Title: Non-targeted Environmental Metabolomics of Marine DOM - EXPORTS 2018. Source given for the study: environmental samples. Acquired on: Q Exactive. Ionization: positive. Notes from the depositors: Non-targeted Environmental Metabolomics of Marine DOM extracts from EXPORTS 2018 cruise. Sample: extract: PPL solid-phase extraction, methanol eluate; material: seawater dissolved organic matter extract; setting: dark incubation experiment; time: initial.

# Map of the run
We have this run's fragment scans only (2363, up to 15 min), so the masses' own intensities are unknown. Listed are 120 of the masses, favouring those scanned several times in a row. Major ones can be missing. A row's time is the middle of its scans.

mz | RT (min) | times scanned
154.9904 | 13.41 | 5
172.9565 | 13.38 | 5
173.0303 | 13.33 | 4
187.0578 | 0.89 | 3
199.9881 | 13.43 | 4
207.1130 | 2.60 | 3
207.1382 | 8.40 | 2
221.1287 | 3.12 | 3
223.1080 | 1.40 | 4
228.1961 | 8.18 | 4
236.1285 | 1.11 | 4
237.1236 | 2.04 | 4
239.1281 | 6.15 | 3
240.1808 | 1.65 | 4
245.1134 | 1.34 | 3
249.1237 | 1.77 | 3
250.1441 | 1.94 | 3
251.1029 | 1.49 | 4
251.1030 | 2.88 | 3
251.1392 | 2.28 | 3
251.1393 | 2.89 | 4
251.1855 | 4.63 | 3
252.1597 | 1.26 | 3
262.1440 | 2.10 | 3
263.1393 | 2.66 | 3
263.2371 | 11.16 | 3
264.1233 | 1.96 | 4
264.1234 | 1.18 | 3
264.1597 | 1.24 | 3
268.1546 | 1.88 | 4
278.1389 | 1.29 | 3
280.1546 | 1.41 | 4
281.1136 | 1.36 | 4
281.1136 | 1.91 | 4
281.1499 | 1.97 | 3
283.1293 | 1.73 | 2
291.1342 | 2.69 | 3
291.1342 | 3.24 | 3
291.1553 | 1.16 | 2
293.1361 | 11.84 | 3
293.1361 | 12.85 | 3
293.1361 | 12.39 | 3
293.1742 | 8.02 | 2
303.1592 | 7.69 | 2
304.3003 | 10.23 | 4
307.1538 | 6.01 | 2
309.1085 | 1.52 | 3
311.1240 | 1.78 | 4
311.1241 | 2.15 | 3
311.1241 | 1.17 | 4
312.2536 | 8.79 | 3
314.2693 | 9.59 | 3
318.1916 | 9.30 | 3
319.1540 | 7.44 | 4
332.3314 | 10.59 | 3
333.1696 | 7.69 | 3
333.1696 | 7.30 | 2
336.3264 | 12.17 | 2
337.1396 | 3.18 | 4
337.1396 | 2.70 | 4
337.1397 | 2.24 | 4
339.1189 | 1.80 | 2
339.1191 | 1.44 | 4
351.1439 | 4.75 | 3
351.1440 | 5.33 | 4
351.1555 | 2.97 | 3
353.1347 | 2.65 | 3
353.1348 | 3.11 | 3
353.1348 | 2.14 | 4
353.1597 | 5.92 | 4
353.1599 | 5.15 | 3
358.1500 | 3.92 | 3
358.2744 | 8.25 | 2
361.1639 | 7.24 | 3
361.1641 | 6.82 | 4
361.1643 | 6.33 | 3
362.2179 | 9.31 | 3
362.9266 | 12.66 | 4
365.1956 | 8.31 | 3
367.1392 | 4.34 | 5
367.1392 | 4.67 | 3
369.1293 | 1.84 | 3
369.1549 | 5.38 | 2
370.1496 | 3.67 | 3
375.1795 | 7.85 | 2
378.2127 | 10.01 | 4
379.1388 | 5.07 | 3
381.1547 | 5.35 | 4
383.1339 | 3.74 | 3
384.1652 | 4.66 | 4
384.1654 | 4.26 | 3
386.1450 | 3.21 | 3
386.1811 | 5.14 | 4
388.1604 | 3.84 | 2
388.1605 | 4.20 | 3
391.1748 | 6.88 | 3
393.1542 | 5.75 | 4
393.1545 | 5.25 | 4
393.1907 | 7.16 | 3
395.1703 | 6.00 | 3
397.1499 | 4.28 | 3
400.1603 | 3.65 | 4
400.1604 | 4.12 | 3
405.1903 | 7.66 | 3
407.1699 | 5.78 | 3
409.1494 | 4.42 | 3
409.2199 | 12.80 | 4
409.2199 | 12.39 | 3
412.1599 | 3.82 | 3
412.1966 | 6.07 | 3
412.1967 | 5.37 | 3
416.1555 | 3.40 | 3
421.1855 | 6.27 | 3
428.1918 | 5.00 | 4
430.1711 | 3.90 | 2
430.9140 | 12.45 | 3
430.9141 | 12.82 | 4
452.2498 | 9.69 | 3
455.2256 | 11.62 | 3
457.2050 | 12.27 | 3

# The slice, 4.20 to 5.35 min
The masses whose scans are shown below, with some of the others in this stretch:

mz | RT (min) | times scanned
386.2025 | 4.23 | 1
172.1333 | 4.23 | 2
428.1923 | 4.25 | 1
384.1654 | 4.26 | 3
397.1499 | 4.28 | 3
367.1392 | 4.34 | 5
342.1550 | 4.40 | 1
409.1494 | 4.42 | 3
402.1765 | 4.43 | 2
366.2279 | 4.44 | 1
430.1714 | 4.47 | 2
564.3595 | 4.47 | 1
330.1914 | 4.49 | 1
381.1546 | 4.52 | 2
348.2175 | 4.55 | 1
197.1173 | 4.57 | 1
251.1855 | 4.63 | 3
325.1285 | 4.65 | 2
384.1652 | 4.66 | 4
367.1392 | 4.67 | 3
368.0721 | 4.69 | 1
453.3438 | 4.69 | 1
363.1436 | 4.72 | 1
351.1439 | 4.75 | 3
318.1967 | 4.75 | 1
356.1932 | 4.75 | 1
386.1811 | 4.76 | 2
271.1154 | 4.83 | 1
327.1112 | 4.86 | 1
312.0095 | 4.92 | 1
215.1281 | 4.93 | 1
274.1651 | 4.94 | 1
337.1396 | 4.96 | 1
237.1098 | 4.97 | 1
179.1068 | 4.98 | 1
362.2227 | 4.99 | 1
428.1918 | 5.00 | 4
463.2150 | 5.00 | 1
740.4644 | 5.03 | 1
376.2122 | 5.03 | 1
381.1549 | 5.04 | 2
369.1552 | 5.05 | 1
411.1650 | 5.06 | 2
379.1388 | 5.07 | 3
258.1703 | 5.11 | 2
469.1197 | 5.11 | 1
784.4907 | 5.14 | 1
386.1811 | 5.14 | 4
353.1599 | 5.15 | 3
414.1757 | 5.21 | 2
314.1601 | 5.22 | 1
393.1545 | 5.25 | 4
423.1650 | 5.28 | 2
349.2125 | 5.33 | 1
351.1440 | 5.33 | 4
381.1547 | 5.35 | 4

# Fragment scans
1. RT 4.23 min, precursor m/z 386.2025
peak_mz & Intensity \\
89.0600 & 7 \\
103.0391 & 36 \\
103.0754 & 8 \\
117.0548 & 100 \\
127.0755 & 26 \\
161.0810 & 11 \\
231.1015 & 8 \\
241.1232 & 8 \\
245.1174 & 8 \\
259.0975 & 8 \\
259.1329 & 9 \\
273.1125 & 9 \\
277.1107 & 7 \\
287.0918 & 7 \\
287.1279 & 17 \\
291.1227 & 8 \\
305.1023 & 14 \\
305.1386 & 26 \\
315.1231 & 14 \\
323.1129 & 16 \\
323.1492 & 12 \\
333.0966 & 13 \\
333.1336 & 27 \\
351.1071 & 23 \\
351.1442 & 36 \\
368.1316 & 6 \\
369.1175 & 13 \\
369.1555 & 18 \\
Tentatively COC(=O)COCCOCCOCCOCCOCCOCC(=O)O or a related isomer (C15H28O10, [M+NH4]+). Some main peaks are unassigned, so the spectrum may be mixed.

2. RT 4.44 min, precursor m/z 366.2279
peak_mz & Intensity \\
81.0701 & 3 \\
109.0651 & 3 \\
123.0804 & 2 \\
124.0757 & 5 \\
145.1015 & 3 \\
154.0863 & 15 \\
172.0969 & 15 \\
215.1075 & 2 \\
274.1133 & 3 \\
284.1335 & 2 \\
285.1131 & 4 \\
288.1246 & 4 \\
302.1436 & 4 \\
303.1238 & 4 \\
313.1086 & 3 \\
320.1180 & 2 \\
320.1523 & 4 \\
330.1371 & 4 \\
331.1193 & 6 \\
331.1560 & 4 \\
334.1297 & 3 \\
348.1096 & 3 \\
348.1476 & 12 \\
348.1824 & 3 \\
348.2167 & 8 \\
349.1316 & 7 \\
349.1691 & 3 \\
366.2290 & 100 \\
Composition C20H32NO5+; not identified further.

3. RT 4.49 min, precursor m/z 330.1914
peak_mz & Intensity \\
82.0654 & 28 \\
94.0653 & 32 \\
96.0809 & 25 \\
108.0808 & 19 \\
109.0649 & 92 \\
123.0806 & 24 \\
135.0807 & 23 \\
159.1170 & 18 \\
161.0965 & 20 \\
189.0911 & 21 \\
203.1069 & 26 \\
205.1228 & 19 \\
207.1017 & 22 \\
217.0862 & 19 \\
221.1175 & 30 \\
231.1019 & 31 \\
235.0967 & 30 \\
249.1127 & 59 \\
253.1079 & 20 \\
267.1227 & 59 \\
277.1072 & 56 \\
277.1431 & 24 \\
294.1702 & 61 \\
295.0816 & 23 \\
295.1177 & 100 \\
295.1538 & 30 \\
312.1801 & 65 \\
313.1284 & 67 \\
Composition C16H28NO6+; not identified further.
Peak assignments:
- 312.1801 C16H26NO5+
- 295.1538 C16H23O5+
- 294.1702 C16H24NO4+
- 277.1431 C16H21O4+
- 267.1227 C14H19O5+
- 253.1079 C13H17O5+
- 249.1127 C14H17O4+
- 235.0967 C13H15O4+
- 231.1019 C14H15O3+
- 221.1175 C13H17O3+
- 217.0862 C13H13O3+
- 205.1228 C13H17O2+
- 203.1069 C13H15O2+
- 161.0965 C11H13O+
- 159.1170 C12H15+
- 135.0807 C9H11O+
- 109.0649 C7H9O+
- 108.0808 C7H10N+
- 96.0809 C6H10N+
- 94.0653 C6H8N+
- 82.0654 C5H8N+

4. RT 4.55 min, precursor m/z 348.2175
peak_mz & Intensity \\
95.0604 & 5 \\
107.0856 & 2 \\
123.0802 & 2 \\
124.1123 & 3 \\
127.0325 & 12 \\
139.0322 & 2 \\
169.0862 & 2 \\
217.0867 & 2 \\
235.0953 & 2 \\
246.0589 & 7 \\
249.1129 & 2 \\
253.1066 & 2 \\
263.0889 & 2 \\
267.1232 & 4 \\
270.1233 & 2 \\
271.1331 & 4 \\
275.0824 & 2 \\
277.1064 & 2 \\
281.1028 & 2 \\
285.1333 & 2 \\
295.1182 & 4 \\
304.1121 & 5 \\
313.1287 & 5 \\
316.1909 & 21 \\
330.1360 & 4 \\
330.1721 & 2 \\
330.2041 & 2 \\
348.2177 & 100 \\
Best ion formula, uncertain: C20H30NO4+. A better scan would help confirm this.

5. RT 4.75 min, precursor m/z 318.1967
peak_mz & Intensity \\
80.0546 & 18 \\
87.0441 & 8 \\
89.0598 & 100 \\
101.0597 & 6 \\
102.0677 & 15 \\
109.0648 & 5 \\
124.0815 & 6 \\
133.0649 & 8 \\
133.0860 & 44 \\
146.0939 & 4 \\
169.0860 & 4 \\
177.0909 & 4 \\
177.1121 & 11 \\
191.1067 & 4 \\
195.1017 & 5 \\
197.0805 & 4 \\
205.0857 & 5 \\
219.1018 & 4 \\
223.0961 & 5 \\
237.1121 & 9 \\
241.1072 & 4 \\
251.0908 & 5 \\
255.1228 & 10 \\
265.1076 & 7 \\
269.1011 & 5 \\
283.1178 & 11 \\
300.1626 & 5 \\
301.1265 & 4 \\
Low-mass fragments fit 109.0648 C7H9O+, 101.0597 C5H9O2+, 89.0598 C4H9O2+, 87.0441 C4H7O2+.

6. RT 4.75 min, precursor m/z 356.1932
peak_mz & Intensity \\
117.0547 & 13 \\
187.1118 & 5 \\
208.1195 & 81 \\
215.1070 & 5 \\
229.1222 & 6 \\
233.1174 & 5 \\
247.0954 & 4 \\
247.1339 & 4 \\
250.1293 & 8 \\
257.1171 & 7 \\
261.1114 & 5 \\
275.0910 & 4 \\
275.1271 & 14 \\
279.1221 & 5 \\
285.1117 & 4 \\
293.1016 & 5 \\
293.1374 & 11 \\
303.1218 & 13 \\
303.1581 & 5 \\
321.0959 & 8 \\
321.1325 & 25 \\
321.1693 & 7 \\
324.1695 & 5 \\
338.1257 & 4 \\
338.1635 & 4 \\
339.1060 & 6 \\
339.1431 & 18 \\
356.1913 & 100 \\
Best ion formula, uncertain: C14H30NO9+. A better scan would help confirm this.

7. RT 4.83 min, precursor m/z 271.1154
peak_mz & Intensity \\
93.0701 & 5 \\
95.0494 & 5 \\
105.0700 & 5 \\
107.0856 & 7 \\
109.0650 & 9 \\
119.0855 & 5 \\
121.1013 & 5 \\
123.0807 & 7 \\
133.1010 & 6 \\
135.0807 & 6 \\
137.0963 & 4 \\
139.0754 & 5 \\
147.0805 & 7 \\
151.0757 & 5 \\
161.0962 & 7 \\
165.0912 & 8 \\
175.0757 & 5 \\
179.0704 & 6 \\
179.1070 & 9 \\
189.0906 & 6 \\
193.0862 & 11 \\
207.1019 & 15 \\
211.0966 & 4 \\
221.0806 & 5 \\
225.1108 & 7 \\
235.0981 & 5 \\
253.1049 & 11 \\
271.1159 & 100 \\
C11H20NaO6+; most likely C11H20O6 as [M+Na]+. No structure assigned. Another ion of the same compound would help confirm this.
Peak assignments:
- 271.1159 C11H20NaO6+ precursor
- 253.1049 C11H18NaO5+
- 225.1108 C10H18NaO4+
- 211.0966 C11H15O4+
- 193.0862 C11H13O3+
- 179.1070 C11H15O2+
- 179.0704 C10H11O3+
- 175.0757 C11H11O2+
- 165.0912 C10H13O2+
- 151.0757 C9H11O2+
- 147.0805 C10H11O+
- 139.0754 C8H11O2+
- 137.0963 C9H13O+
- 135.0807 C9H11O+
- 133.1010 C10H13+
- 121.1013 C9H13+
- 119.0855 C9H11+
- 109.0650 C7H9O+
- 107.0856 C8H11+
- 105.0700 C8H9+
- 95.0494 C6H7O+
- 93.0701 C7H9+

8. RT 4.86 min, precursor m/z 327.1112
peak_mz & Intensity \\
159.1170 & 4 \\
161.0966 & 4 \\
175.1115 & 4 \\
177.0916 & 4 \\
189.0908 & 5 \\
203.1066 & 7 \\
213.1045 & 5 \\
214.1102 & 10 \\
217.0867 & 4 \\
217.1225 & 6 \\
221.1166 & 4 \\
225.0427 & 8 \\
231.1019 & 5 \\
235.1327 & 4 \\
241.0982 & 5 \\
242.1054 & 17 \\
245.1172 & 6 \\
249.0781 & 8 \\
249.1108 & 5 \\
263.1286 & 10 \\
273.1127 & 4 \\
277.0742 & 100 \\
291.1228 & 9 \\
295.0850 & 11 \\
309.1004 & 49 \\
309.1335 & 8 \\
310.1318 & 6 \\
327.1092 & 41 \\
C15H20ClN2O4+; most likely C15H19ClN2O4 as [M+H]+. No structure assigned.
Peak assignments:
- 327.1092 C15H20ClN2O4+ precursor
- 309.1004 C15H18ClN2O3+
- 295.0850 C14H16ClN2O3+
- 277.0742 C14H14ClN2O2+
- 263.1286 C15H19O4+
- 245.1172 C15H17O3+
- 242.1054 C14H14N2O2+•
- 241.0982 C14H13N2O2+
- 235.1327 C14H19O3+
- 231.1019 C14H15O3+
- 225.0427 C10H10ClN2O2+
- 221.1166 C13H17O3+
- 217.1225 C14H17O2+
- 213.1045 C12H18ClO+
- 203.1066 C13H15O2+
- 189.0908 C12H13O2+
- 177.0916 C11H13O2+
- 175.1115 C12H15O+

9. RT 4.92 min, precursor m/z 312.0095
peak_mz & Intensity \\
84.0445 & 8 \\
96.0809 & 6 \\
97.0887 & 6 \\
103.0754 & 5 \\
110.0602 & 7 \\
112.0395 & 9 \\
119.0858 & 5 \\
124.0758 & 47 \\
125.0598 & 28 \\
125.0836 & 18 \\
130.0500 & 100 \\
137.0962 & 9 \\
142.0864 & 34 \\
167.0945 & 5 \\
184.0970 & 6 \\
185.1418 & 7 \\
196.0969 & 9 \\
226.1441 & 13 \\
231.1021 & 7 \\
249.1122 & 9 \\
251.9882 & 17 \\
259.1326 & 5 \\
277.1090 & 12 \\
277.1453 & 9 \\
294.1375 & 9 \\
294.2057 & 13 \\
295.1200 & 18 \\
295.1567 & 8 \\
Mass differences fit C2H4O2 to 251.9882. Low-mass fragments fit 110.0602 C6H8NO+, 103.0754 C5H11O2+, 96.0809 C6H10N+, 84.0445 C4H6NO+.

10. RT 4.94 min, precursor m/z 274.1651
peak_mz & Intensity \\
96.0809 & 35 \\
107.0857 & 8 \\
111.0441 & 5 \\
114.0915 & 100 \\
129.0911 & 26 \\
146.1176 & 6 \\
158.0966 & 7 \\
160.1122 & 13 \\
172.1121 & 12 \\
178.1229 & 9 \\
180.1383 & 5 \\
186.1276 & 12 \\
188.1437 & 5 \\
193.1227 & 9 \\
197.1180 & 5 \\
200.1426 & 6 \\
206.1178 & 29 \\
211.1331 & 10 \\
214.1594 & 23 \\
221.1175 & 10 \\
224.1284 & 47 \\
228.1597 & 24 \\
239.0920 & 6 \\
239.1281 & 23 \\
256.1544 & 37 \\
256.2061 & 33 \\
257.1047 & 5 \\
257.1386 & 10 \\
[M+H]+ of C13H23NO5; best candidate, uncertain: 6-[(6-methoxy-6-oxohexyl)amino]-6-oxohexanoic acid, COC(=O)CCCCCNC(=O)CCCCC(=O)O. Likely class: Fatty Acyls.
Possible structures for C13H23NO5 [M+H]+ (probability):
- 6-[(6-methoxy-6-oxohexyl)amino]-6-oxohexanoic acid, COC(=O)CCCCCNC(=O)CCCCC(=O)O (0.62)
- something else (0.38)
Peak assignments:
- 257.1386 C13H21O5+
- 256.1544 C13H22NO4+
- 239.1281 C13H19O4+
- 228.1597 C12H22NO3+
- 224.1284 C12H18NO3+
- 221.1175 C13H17O3+
- 211.1331 C12H19O3+
- 206.1178 C12H16NO2+
- 197.1180 C11H17O3+
- 193.1227 C12H17O2+
- 180.1383 C11H18NO+
- 178.1229 C11H16NO+
- 172.1121 C12H14N+
- 160.1122 C11H14N+
- 158.0966 C11H12N+
- 146.1176 C7H16NO2+
- 129.0911 C7H13O2+
- 114.0915 C6H12NO+
- 111.0441 C6H7O2+
- 107.0857 C8H11+
- 96.0809 C6H10N+

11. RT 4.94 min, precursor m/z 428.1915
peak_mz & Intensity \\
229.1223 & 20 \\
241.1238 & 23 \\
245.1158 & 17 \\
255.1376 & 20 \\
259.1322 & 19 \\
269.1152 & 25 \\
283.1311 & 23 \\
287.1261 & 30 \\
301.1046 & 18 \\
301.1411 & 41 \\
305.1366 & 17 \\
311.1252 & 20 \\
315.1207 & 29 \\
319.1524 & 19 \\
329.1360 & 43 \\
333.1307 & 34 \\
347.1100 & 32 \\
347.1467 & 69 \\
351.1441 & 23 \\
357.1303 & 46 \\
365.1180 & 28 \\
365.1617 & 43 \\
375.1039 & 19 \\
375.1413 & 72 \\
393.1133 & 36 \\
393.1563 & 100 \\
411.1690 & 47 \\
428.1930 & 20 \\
Composition C20H30NO9+; not identified further. A better scan would help confirm this.

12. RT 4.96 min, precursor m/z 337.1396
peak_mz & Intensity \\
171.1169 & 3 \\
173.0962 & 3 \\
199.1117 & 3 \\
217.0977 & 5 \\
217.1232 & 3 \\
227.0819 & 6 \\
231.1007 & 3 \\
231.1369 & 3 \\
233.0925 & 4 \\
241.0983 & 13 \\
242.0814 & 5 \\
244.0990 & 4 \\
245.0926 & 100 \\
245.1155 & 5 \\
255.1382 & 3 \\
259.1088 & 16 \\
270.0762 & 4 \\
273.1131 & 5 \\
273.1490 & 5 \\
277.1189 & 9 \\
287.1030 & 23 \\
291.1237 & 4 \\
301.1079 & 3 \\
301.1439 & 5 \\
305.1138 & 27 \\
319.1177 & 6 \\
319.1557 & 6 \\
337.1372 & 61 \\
Mass differences fit CH4O to 305.1138. Formula candidates: C16H21N2O6+, score 0.54. The first would be C16H20N2O6 as [M+H]+. If C16H21N2O6+: fragments: 305.1138 C15H17N2O5+, 287.1030 C15H15N2O4+, 277.1189 C14H17N2O4+, 259.1088 C14H15N2O3+, 245.0926 C13H13N2O3+, 242.0814 C14H12NO3+, 241.0983 C14H13N2O2+, 227.0819 C13H11N2O2+, 217.0977 C12H13N2O2+.

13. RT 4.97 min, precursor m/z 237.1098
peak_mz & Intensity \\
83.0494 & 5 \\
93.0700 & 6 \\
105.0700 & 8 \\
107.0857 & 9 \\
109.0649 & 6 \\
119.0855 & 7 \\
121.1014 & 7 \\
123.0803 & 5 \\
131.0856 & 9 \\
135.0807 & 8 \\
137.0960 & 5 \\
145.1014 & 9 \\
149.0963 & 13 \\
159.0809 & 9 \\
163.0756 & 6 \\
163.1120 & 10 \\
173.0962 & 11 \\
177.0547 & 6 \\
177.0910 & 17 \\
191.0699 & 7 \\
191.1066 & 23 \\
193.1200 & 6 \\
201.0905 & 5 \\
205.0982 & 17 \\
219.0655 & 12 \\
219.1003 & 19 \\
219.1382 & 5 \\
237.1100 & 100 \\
Composition C11H18NaO4+; not identified further. Another ion of the same compound would help confirm this.
Peak assignments:
- 237.1100 C11H18NaO4+ precursor
- 219.1003 C11H16NaO3+
- 193.1200 C10H18NaO2+
- 177.0910 C11H13O2+
- 163.1120 C11H15O+
- 163.0756 C10H11O2+
- 159.0809 C11H11O+
- 149.0963 C10H13O+
- 145.1014 C11H13+
- 137.0960 C9H13O+
- 135.0807 C9H11O+
- 131.0856 C10H11+
- 121.1014 C9H13+
- 119.0855 C9H11+
- 109.0649 C7H9O+
- 107.0857 C8H11+
- 105.0700 C8H9+
- 93.0700 C7H9+
- 83.0494 C5H7O+

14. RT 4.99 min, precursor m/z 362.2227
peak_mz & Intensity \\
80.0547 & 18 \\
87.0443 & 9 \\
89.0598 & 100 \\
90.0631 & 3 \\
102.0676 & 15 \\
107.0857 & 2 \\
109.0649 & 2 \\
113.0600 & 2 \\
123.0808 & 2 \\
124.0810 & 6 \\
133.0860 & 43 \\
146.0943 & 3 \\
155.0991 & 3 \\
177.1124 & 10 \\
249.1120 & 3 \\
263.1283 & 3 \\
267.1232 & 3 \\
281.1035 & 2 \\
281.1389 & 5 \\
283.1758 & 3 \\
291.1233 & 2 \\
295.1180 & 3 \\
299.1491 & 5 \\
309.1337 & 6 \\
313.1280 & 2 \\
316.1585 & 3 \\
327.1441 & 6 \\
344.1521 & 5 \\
Low-mass fragments fit 133.0860 C6H13O3+, 89.0598 C4H9O2+, 87.0443 C4H7O2+.

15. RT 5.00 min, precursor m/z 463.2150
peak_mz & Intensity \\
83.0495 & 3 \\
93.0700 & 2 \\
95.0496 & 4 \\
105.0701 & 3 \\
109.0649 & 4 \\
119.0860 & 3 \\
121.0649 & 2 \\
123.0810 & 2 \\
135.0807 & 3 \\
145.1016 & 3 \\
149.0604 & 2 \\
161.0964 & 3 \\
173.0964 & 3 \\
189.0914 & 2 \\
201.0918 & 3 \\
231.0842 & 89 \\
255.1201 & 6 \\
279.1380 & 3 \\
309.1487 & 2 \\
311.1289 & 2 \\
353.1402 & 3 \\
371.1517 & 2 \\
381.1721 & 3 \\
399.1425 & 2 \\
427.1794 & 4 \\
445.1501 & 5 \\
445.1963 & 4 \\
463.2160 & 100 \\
Formula candidates: C25H35O6S+, score 0.12.

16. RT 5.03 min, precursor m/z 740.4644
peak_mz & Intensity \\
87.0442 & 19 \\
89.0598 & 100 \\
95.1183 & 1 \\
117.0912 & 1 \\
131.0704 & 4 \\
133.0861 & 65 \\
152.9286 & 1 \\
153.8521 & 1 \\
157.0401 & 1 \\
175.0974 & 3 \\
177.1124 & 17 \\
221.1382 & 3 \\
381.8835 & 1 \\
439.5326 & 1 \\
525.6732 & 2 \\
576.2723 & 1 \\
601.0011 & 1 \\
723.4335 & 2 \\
[M+NH4]+ of C32H66O17, probably HO-PEG16-OH, OCCOCCOCCOCCOCCOCCOCCOCCOCCOCCOCCOCCOCCOCCOCCOCCO. Likely class: Organooxygen compounds.
Possible structures for C32H66O17 [M+NH4]+ (probability):
- HO-PEG16-OH, OCCOCCOCCOCCOCCOCCOCCOCCOCCOCCOCCOCCOCCOCCOCCOCCO (0.83)
- something else (0.17)
Peak assignments:
- 177.1124 C8H17O4+ (piece *CCOCCOCCOCCO)
- 133.0861 C6H13O3+ (piece *CCOCCOCCO)
- 89.0598 C4H9O2+ (piece *CCOCCO)
- 87.0442 C4H7O2+

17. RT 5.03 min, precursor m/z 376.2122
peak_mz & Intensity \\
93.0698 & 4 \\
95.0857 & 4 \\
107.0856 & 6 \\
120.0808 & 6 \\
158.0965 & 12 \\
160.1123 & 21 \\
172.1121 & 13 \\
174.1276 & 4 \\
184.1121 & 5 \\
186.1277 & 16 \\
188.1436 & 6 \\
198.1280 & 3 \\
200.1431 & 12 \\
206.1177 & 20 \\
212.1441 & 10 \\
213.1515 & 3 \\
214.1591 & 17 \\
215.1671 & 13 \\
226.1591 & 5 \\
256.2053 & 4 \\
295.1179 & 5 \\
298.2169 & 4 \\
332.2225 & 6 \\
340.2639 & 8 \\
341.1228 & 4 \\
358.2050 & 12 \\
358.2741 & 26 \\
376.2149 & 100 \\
Best ion formula, uncertain: C21H30NO5+.
Peak assignments:
- 376.2149 C21H30NO5+ precursor
- 332.2225 C20H30NO3+
- 298.2169 C20H28NO+
- 256.2053 C18H26N+
- 226.1591 C16H20N+
- 215.1671 C15H21N+•
- 214.1591 C15H20N+
- 213.1515 C15H19N+•
- 212.1441 C15H18N+
- 206.1177 C12H16NO2+
- 200.1431 C14H18N+
- 198.1280 C14H16N+
- 188.1436 C13H18N+
- 186.1277 C13H16N+
- 184.1121 C13H14N+
- 174.1276 C12H16N+
- 172.1121 C12H14N+
- 160.1123 C11H14N+
- 158.0965 C11H12N+
- 120.0808 C8H10N+
- 107.0856 C8H11+
- 95.0857 C7H11+
- 93.0698 C7H9+

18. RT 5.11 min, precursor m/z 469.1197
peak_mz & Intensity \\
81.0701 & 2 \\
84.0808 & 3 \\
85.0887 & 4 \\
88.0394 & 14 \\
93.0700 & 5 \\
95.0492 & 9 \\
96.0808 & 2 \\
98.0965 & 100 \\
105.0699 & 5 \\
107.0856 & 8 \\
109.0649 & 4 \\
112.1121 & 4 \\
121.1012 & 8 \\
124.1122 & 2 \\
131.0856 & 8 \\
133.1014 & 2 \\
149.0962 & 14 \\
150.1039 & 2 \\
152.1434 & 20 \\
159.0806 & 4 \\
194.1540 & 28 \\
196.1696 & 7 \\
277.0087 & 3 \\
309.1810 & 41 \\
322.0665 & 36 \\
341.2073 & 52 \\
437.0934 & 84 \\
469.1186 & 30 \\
Mass differences fit CH4O to 437.0934. Low-mass fragments fit 152.1434 C10H18N+, 149.0962 C10H13O+, 131.0856 C10H11+, 121.1012 C9H13+, 107.0856 C8H11+, 98.0965 C6H12N+, 95.0492 C6H7O+, 88.0394 C3H6NO2+.

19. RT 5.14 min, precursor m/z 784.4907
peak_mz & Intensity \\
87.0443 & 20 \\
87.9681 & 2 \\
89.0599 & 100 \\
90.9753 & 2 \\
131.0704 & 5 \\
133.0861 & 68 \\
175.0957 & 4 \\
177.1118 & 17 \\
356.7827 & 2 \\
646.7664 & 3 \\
[M+NH4]+ of C34H70O18, probably HO-PEG17-OH, OCCOCCOCCOCCOCCOCCOCCOCCOCCOCCOCCOCCOCCOCCOCCOCCOCCO.
Possible structures for C34H70O18 [M+NH4]+ (probability):
- HO-PEG17-OH, OCCOCCOCCOCCOCCOCCOCCOCCOCCOCCOCCOCCOCCOCCOCCOCCOCCO (0.87)
- something else (0.13)
Peak assignments:
- 177.1118 C8H17O4+ (piece *CCOCCOCCOCCO)
- 133.0861 C6H13O3+ (piece *CCOCCOCCO)
- 131.0704 C6H11O3+
- 89.0599 C4H9O2+ (piece *CCOCCO)
- 87.0443 C4H7O2+

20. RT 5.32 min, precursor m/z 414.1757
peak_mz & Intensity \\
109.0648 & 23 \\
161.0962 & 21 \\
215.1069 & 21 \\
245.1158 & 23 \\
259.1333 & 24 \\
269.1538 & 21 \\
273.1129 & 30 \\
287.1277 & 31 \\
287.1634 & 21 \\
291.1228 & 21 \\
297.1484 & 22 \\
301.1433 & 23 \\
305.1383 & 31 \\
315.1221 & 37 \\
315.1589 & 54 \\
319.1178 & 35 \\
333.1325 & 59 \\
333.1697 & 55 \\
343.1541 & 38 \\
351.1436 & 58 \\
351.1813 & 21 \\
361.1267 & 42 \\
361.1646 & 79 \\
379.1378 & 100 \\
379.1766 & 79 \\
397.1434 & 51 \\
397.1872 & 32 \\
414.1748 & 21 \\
C19H28NO9+; most likely C19H24O9 as [M+NH4]+. No structure assigned.

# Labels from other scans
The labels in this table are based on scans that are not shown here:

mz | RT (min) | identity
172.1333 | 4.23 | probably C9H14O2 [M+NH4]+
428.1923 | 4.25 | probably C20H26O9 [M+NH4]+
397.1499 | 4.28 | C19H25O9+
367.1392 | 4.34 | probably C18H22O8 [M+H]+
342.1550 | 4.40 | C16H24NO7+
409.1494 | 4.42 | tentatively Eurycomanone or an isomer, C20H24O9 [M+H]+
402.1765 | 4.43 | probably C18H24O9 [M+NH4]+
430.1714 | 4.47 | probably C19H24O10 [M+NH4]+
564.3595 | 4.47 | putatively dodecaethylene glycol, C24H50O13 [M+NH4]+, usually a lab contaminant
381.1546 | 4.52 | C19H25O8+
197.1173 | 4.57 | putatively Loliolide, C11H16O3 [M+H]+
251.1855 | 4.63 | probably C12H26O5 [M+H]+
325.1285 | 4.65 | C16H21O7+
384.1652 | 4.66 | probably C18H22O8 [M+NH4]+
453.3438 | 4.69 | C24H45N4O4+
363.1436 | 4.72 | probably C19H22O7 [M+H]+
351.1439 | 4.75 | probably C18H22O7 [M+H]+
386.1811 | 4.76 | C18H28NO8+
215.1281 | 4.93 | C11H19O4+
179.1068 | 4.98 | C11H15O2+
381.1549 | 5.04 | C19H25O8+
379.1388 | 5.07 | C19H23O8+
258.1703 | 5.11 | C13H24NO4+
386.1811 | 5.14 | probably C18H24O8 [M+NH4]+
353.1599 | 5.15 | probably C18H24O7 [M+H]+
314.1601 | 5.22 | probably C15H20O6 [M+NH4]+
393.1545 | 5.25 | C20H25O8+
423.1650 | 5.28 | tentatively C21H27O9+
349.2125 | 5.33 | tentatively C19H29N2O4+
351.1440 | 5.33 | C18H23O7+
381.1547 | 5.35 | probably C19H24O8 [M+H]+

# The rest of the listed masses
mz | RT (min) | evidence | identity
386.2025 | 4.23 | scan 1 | tentatively COC(=O)COCCOCCOCCOCCOCCOCC(=O)O or an isomer, C15H28O10 [M+NH4]+ (the spectrum may be mixed), usually a lab contaminant
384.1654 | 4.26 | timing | probably [M+NH4]+ of the molecule that gives 367.1392 (C18H22O8)
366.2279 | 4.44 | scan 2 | probably C20H32NO5+
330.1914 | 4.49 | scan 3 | C16H28NO6+
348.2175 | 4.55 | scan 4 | tentatively C20H30NO4+
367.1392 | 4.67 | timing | probably [M+H]+ of the molecule that gives 384.1652 (C18H22O8)
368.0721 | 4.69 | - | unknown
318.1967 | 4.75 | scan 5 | unknown
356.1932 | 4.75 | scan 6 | tentatively C14H30NO9+
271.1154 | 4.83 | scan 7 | probably C11H20O6 [M+Na]+
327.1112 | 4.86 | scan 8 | probably C15H19ClN2O4 [M+H]+
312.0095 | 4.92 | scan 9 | unknown
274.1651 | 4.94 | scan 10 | tentatively 6-[(6-methoxy-6-oxohexyl)amino]-6-oxohexanoic acid, C13H23NO5 [M+H]+, usually a lab contaminant
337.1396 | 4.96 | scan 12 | unknown
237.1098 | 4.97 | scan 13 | probably C11H18NaO4+
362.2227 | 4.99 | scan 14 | unknown
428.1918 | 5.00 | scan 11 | probably C20H30NO9+
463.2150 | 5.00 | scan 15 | unknown
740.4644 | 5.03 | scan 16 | likely HO-PEG16-OH, C32H66O17 [M+NH4]+, usually a lab contaminant
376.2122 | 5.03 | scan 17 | tentatively C21H30NO5+
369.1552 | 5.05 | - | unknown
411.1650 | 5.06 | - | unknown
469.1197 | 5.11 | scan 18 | unknown
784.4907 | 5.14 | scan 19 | likely HO-PEG17-OH, C34H70O18 [M+NH4]+, usually a lab contaminant
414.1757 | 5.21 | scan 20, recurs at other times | probably C19H24O9 [M+NH4]+ (perhaps background, or a peak's tail)

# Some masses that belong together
- At 4.34 min, 2 masses probably come from one molecule, C18H22O8: 367.1392 [M+H]+ and 384.1654 [M+NH4]+.
- At 4.66 min, 2 masses probably come from one molecule, C18H22O8: 384.1652 [M+NH4]+ and 367.1392 [M+H]+.